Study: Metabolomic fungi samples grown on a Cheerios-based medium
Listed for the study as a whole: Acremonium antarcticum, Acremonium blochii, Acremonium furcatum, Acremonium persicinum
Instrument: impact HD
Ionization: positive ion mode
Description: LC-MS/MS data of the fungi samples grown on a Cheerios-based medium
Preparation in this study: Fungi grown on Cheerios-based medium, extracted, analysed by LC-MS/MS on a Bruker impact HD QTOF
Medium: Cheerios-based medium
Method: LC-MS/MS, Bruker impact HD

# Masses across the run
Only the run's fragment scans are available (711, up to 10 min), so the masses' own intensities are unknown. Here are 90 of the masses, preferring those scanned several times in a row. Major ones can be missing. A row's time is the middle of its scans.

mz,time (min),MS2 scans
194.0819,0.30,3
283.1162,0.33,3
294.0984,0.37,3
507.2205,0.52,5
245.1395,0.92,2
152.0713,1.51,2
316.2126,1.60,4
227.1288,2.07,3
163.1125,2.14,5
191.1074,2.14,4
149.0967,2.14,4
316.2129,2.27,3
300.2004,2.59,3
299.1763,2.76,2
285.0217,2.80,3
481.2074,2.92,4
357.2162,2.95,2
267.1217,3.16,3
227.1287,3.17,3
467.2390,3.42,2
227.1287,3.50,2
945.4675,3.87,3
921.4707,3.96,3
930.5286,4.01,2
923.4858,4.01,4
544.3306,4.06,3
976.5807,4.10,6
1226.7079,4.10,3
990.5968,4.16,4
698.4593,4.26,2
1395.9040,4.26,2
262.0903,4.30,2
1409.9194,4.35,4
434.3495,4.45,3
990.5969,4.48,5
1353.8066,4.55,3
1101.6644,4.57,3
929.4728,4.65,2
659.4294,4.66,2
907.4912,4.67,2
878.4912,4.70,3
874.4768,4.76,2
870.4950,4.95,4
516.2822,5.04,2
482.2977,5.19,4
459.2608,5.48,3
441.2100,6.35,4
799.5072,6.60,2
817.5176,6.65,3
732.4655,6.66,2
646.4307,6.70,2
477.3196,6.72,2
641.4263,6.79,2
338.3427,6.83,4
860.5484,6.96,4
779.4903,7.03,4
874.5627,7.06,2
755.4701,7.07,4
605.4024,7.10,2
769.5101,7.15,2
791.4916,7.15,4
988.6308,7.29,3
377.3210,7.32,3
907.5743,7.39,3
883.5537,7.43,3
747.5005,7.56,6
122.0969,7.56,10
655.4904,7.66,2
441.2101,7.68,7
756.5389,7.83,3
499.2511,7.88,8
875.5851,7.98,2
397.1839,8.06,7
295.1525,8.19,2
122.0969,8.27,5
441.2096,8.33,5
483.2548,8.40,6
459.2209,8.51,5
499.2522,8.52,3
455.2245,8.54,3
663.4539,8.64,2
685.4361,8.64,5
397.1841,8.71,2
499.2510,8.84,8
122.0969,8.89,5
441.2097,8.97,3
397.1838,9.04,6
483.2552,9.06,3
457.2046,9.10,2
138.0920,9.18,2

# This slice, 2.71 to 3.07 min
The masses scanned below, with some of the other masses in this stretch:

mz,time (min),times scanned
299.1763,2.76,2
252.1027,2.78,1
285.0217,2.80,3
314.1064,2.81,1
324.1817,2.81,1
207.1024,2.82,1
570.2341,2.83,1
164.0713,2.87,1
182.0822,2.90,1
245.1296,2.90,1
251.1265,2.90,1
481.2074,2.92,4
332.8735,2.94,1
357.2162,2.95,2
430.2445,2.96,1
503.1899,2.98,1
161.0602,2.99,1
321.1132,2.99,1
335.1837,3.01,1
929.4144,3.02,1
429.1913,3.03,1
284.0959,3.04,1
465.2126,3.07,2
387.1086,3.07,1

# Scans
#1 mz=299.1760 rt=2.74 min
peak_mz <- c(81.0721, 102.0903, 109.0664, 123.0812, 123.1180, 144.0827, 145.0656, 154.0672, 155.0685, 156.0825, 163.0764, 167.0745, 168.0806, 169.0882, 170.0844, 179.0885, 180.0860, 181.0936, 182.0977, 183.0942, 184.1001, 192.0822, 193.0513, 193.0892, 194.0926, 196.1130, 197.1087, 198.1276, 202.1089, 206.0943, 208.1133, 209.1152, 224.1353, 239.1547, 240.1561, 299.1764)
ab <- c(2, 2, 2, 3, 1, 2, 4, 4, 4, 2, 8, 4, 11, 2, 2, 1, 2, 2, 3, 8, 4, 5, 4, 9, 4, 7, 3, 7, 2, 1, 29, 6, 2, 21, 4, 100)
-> Composition C18H23N2O2+; not identified further. Confidence 1.00. Class: Ergoline and derivatives.
Assigned peaks:
m/z 299.1764 precursor
m/z 239.1547 C16H19N2+
m/z 208.1133 C15H14N+
m/z 197.1087 C13H13N2+
m/z 196.1130 C14H14N+
m/z 193.0892 C14H11N+•
m/z 182.0977 C13H12N+
m/z 167.0745 C12H9N+•
m/z 163.0764 C10H11O2+
m/z 156.0825 C11H10N+
m/z 145.0656 C10H9O+
m/z 123.1180 C9H15+
m/z 123.0812 C8H11O+

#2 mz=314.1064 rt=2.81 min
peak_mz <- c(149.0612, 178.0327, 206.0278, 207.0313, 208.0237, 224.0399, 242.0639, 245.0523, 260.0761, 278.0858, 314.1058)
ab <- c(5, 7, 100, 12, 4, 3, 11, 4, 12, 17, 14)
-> Losses from the precursor: 2 H2O to 278.0858, 3 H2O to 260.0761.

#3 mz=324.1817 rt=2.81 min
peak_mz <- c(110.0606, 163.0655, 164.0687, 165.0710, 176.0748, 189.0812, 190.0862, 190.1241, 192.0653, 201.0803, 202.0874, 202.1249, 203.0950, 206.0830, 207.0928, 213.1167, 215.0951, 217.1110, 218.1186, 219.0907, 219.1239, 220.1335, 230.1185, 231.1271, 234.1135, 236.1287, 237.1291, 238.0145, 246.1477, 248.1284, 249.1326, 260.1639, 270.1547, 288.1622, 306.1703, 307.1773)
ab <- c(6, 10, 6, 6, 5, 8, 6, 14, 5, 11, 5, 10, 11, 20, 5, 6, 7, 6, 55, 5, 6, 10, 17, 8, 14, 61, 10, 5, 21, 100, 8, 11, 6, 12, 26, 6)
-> Likely formula C17H25NO5 ([M+H]+, ion C17H26NO5+). Confidence 0.82.
Chance of each structure for C17H25NO5 [M+H]+:
0.09 5-hydroxy-9-methylstreptimidone, CC=CC(C)=CC(C)(O)C(=O)CC(O)CC1CC(=O)N=C(O)C1
0.04 CC(=CC(C)C(=O)CC(O)CC1CC(=O)N=C(O)C1)C1OC1C
0.04 CNC(=O)C1=C(C)C2CCC(C)C3CCC4(C)OOC23C(O1)O4
0.83 other
Assigned peaks:
m/z 306.1703 C17H24NO4+
m/z 288.1622 C17H22NO3+
m/z 248.1284 C14H18NO3+
m/z 236.1287 C13H18NO3+
m/z 234.1135 C13H16NO3+
m/z 230.1185 C14H16NO2+
m/z 220.1335 C13H18NO2+
m/z 218.1186 C13H16NO2+
m/z 206.0830 C11H12NO3+
m/z 203.0950 C12H13NO2+•
m/z 190.1241 C12H16NO+
m/z 165.0710 C13H9+
m/z 110.0606 C6H8NO+

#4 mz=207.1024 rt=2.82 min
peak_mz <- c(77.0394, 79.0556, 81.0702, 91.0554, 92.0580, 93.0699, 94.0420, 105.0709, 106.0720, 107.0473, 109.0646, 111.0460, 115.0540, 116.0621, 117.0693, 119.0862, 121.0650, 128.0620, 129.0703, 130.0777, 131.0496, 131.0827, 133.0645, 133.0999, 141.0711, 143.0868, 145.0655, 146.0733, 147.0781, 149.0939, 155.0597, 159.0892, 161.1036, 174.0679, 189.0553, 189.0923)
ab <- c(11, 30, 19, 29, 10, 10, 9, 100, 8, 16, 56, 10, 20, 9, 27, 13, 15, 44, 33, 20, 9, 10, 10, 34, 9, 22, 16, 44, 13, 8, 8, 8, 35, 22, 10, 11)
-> Likely formula C12H14O3 ([M+H]+, ion C12H15O3+). Confidence 0.91.
Assigned peaks:
m/z 189.0923 C12H13O2+
m/z 174.0679 C11H10O2+•
m/z 146.0733 C10H10O+•
m/z 145.0655 C10H9O+
m/z 143.0868 C11H11+
m/z 141.0711 C11H9+
m/z 133.0645 C9H9O+
m/z 131.0496 C9H7O+
m/z 130.0777 C10H10+•
m/z 129.0703 C10H9+
m/z 128.0620 C10H8+•
m/z 121.0650 C8H9O+
m/z 119.0862 C9H11+
m/z 115.0540 C9H7+
m/z 109.0646 C7H9O+
m/z 105.0709 C8H9+
m/z 93.0699 C7H9+
m/z 91.0554 C7H7+
m/z 81.0702 C6H9+
m/z 79.0556 C6H7+
m/z 77.0394 C6H5+

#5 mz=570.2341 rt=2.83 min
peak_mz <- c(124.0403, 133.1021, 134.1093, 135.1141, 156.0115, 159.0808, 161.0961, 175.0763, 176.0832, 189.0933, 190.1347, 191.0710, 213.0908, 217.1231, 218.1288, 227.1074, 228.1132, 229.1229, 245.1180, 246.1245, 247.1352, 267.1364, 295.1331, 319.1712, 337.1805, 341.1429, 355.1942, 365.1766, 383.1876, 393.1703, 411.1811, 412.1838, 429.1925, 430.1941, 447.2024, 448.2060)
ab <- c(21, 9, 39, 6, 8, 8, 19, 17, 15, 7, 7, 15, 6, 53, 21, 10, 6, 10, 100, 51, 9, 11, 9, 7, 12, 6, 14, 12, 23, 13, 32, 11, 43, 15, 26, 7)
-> Low-mass fragments fit 133.1021 C10H13+, 124.0403 C6H6NO2+.

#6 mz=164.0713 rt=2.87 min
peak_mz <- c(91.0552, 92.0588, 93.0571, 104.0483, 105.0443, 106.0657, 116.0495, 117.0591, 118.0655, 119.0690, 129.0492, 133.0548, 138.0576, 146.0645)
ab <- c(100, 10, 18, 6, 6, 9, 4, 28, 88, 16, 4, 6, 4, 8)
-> Composition C9H10NO2+; not identified further. This ion alone may not settle the call. Confidence 0.98.
Assigned peaks:
m/z 118.0655 C8H8N+
m/z 106.0657 C7H8N+
m/z 91.0552 C7H7+

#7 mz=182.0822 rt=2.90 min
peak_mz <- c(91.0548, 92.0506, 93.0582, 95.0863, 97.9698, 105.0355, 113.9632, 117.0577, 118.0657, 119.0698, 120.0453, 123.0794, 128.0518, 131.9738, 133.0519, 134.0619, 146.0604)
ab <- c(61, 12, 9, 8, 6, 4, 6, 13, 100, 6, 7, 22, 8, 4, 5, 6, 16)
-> Likely formula C9H11NO3 ([M+H]+, ion C9H12NO3+). Confidence 0.97.
Chance of each structure for C9H11NO3 [M+H]+:
0.23 O=C(O)c1ccccc1NCCO
0.77 other
Assigned peaks:
m/z 146.0604 C9H8NO+
m/z 120.0453 C7H6NO+
m/z 118.0657 C8H8N+
m/z 117.0577 C8H7N+•
m/z 95.0863 C7H11+
m/z 92.0506 C6H6N+
m/z 91.0548 C7H7+

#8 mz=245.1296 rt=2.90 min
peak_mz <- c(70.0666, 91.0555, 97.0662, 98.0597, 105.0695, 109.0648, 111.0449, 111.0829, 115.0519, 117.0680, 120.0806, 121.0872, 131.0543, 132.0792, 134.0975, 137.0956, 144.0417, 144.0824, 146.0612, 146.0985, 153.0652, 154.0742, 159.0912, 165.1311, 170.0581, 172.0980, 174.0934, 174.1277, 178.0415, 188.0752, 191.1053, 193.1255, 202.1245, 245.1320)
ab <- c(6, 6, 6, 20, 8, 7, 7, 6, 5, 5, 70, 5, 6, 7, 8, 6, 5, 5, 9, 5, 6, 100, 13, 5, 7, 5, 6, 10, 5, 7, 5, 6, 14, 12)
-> Tentatively cyclo(L-Phe-D-Pro), O=C1NC(Cc2ccccc2)C(=O)N2CCCC12 or a related isomer (C14H16N2O2, [M+H]+). Confidence 0.56.
Assigned peaks:
m/z 245.1320 precursor
m/z 202.1245 C13H16NO+
m/z 174.1277 C12H16N+
m/z 154.0742 C7H10N2O2+•
m/z 146.0612 C9H8NO+
m/z 144.0824 C10H10N+
m/z 134.0975 C9H12N+
m/z 120.0806 C8H10N+
m/z 111.0449 C6H7O2+
m/z 109.0648 C7H9O+
m/z 105.0695 C8H9+
m/z 98.0597 C5H8NO+
m/z 97.0662 C6H9O+
m/z 91.0555 C7H7+

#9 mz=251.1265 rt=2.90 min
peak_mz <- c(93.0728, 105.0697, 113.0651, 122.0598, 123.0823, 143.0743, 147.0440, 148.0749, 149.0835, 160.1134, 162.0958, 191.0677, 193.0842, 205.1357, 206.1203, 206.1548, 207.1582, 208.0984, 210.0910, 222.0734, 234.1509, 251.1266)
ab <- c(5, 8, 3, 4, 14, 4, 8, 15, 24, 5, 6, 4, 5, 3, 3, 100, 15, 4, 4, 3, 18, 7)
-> Composition C12H20NaO4+; not identified further. This ion alone may not settle the call. Much of the strong signal is not assigned to this ion.

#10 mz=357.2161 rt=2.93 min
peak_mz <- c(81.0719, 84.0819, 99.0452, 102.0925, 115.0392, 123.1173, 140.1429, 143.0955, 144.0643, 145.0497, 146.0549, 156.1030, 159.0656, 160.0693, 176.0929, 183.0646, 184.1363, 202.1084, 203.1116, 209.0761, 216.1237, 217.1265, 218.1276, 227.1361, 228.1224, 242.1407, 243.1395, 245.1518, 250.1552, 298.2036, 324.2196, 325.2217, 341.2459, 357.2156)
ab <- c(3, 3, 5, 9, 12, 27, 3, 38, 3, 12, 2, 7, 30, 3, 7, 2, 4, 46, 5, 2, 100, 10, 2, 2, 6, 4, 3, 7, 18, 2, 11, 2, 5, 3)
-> Reads as magnesium adduct ion (MgC17H34N2O2Cl+). Confidence 0.51.

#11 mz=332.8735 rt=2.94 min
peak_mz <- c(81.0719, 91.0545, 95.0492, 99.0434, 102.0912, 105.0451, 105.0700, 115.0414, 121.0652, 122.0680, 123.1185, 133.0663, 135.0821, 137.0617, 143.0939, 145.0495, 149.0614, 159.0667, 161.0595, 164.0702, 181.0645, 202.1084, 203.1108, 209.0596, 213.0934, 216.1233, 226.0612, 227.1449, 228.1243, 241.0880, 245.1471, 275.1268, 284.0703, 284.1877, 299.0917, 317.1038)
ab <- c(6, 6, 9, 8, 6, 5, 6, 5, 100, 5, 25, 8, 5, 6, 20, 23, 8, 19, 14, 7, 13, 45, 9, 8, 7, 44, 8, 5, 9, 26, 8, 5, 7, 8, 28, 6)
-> Low-mass fragments fit 105.0700 C8H9+, 105.0451 C6H5N2+, 91.0545 C7H7+.

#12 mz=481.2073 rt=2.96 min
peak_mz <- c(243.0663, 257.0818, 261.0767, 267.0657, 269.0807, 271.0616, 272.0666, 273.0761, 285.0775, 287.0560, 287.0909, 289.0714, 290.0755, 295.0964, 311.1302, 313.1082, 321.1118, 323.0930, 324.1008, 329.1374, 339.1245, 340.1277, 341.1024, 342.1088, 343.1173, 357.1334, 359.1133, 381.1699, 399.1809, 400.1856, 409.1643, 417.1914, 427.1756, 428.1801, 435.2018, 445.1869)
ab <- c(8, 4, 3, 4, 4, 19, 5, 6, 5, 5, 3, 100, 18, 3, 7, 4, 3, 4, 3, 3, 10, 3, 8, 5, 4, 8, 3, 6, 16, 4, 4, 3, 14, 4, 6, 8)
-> Reads as metal adduct ion. Confidence 0.51.

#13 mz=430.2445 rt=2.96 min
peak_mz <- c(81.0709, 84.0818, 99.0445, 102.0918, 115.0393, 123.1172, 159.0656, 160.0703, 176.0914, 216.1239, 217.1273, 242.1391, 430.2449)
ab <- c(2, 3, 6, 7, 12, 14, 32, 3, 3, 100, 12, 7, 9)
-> Likely COC(=O)CCC(=O)OCCN1C(C)(C)CC(OC(=O)CCC(=O)OC)CC1(C)C (C21H35NO8, [M+H]+). Confidence 0.78.
Chance of each structure for C21H35NO8 [M+H]+:
0.78 COC(=O)CCC(=O)OCCN1C(C)(C)CC(OC(=O)CCC(=O)OC)CC1(C)C
0.22 other
Assigned peaks:
m/z 430.2449 precursor
m/z 242.1391 C12H20NO4+
m/z 216.1239 C10H18NO4+
m/z 159.0656 C7H11O4+ (*CCOC(=O)CCC(=O)OC)
m/z 123.1172 C9H15+
m/z 115.0393 C5H7O3+ (*C(=O)CCC(=O)OC)
m/z 102.0918 C5H12NO+
m/z 99.0445 C5H7O2+

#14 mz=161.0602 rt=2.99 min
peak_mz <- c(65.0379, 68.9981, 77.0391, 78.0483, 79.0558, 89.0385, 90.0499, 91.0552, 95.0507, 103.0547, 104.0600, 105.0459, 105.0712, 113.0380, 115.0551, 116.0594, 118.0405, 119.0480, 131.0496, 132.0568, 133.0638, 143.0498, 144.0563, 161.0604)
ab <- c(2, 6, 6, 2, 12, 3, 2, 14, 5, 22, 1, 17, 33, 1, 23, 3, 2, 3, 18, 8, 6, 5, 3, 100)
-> Likely formula C10H8O2 ([M+H]+, ion C10H9O2+). Confidence 0.83.
Chance of each structure for C10H8O2 [M+H]+:
0.21 6-Methylcoumarin, Cc1ccc2oc(=O)ccc2c1
0.10 7-Methylcoumarin, Cc1ccc2ccc(=O)oc2c1
0.69 other
Assigned peaks:
m/z 161.0604 precursor
m/z 143.0498 C10H7O+
m/z 132.0568 C9H8O+•
m/z 131.0496 C9H7O+
m/z 115.0551 C9H7+
m/z 105.0712 C8H9+
m/z 103.0547 C8H7+
m/z 91.0552 C7H7+
m/z 89.0385 C7H5+
m/z 77.0391 C6H5+
m/z 68.9981 C3HO2+
m/z 65.0379 C5H5+

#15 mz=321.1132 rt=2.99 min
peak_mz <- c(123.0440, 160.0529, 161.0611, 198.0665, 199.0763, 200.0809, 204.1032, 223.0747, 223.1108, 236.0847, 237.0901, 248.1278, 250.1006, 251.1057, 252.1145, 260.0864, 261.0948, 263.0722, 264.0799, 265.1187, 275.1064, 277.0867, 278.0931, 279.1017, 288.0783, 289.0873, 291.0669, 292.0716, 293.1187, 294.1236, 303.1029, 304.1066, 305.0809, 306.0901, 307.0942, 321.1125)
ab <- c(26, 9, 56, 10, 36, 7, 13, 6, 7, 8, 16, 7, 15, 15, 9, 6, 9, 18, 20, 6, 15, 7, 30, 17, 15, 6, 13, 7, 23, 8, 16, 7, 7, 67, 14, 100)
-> Appears at about the same time as scan 14, and the two masses fit one molecule, C10H8O2, as [M+H]+ there and [2M+H]+ here. That would make the ion C20H17O4+.
Assigned peaks:
m/z 321.1125 precursor
m/z 306.0901 C19H14O4+•
m/z 305.0809 C19H13O4+
m/z 303.1029 C20H15O3+
m/z 293.1187 C19H17O3+
m/z 291.0669 C18H11O4+
m/z 289.0873 C19H13O3+
m/z 288.0783 C19H12O3+•
m/z 279.1017 C18H15O3+
m/z 277.0867 C18H13O3+
m/z 264.0799 C17H12O3+•
m/z 263.0722 C17H11O3+
m/z 252.1145 C17H16O2+•
m/z 250.1006 C17H14O2+•
m/z 236.0847 C16H12O2+•
m/z 199.0763 C13H11O2+
m/z 161.0611 C10H9O2+
m/z 160.0529 C10H8O2+•

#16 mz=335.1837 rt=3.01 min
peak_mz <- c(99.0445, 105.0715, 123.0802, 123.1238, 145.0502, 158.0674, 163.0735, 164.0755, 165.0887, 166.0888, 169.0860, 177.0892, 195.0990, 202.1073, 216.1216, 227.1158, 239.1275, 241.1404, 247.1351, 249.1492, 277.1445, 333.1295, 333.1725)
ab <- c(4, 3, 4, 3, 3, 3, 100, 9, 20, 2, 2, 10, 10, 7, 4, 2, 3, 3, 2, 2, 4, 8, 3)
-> Ion formula probably C15H31N2O2S2+. This spectrum alone may not be enough to confirm it. Much of the strong signal is not assigned to this ion.

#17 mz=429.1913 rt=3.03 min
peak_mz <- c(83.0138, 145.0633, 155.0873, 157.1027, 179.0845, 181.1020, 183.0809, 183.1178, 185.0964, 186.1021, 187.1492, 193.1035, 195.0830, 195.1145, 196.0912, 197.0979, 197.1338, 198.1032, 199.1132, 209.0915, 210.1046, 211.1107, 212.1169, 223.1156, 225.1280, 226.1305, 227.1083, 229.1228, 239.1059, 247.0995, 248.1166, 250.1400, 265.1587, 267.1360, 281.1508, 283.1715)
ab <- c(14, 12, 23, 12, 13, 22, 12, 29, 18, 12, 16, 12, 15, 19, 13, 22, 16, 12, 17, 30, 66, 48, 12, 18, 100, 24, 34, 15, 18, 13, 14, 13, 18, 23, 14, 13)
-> Ion formula probably C24H29O7+.

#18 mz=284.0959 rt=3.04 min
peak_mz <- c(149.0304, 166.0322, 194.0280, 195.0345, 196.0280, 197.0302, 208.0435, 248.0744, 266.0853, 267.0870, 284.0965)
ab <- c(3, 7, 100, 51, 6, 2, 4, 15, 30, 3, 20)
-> Losses from the precursor: H2O to 266.0853, 2 H2O to 248.0744.

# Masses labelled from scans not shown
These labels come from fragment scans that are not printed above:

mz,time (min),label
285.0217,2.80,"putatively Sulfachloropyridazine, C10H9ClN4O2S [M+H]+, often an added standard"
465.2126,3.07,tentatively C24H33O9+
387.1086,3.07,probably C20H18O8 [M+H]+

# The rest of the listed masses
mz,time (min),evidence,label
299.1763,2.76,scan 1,C18H23N2O2+
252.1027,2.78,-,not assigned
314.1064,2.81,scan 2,not assigned
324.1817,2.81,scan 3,probably C17H25NO5 [M+H]+
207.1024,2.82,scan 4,probably C12H14O3 [M+H]+
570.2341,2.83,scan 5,not assigned
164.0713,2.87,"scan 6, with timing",probably [M+H-H2O]+ of the molecule that gives 182.0822 (C9H11NO3)
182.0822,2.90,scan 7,probably C9H11NO3 [M+H]+
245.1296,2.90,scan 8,"tentatively cyclo(L-Phe-D-Pro) or an isomer, C14H16N2O2 [M+H]+"
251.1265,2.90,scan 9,probably C12H20NaO4+ (the spectrum may be mixed)
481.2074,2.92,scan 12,probably a metal adduct ion
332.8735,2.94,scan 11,not assigned
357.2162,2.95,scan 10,probably a magnesium adduct ion
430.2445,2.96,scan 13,"likely COC(=O)CCC(=O)OCCN1C(C)(C)CC(OC(=O)CCC(=O)OC)CC1(C)C, C21H35NO8 [M+H]+, usually a lab contaminant"
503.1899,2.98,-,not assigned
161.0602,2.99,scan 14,probably C10H8O2 [M+H]+
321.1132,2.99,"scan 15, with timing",probably [2M+H]+ of the molecule that gives 161.0602 (C10H8O2)
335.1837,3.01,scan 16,tentatively C15H31N2O2S2+ (the spectrum may be mixed)
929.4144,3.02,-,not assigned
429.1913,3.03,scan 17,tentatively C24H29O7+
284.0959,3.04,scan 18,not assigned

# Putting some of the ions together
- At 2.90 min, 2 masses probably come from one molecule, C9H11NO3: 182.0822 [M+H]+ and 164.0713 [M+H-H2O]+.
- At 2.99 min, 2 masses probably come from one molecule, C10H8O2: 161.0602 [M+H]+ and 321.1132 [2M+H]+.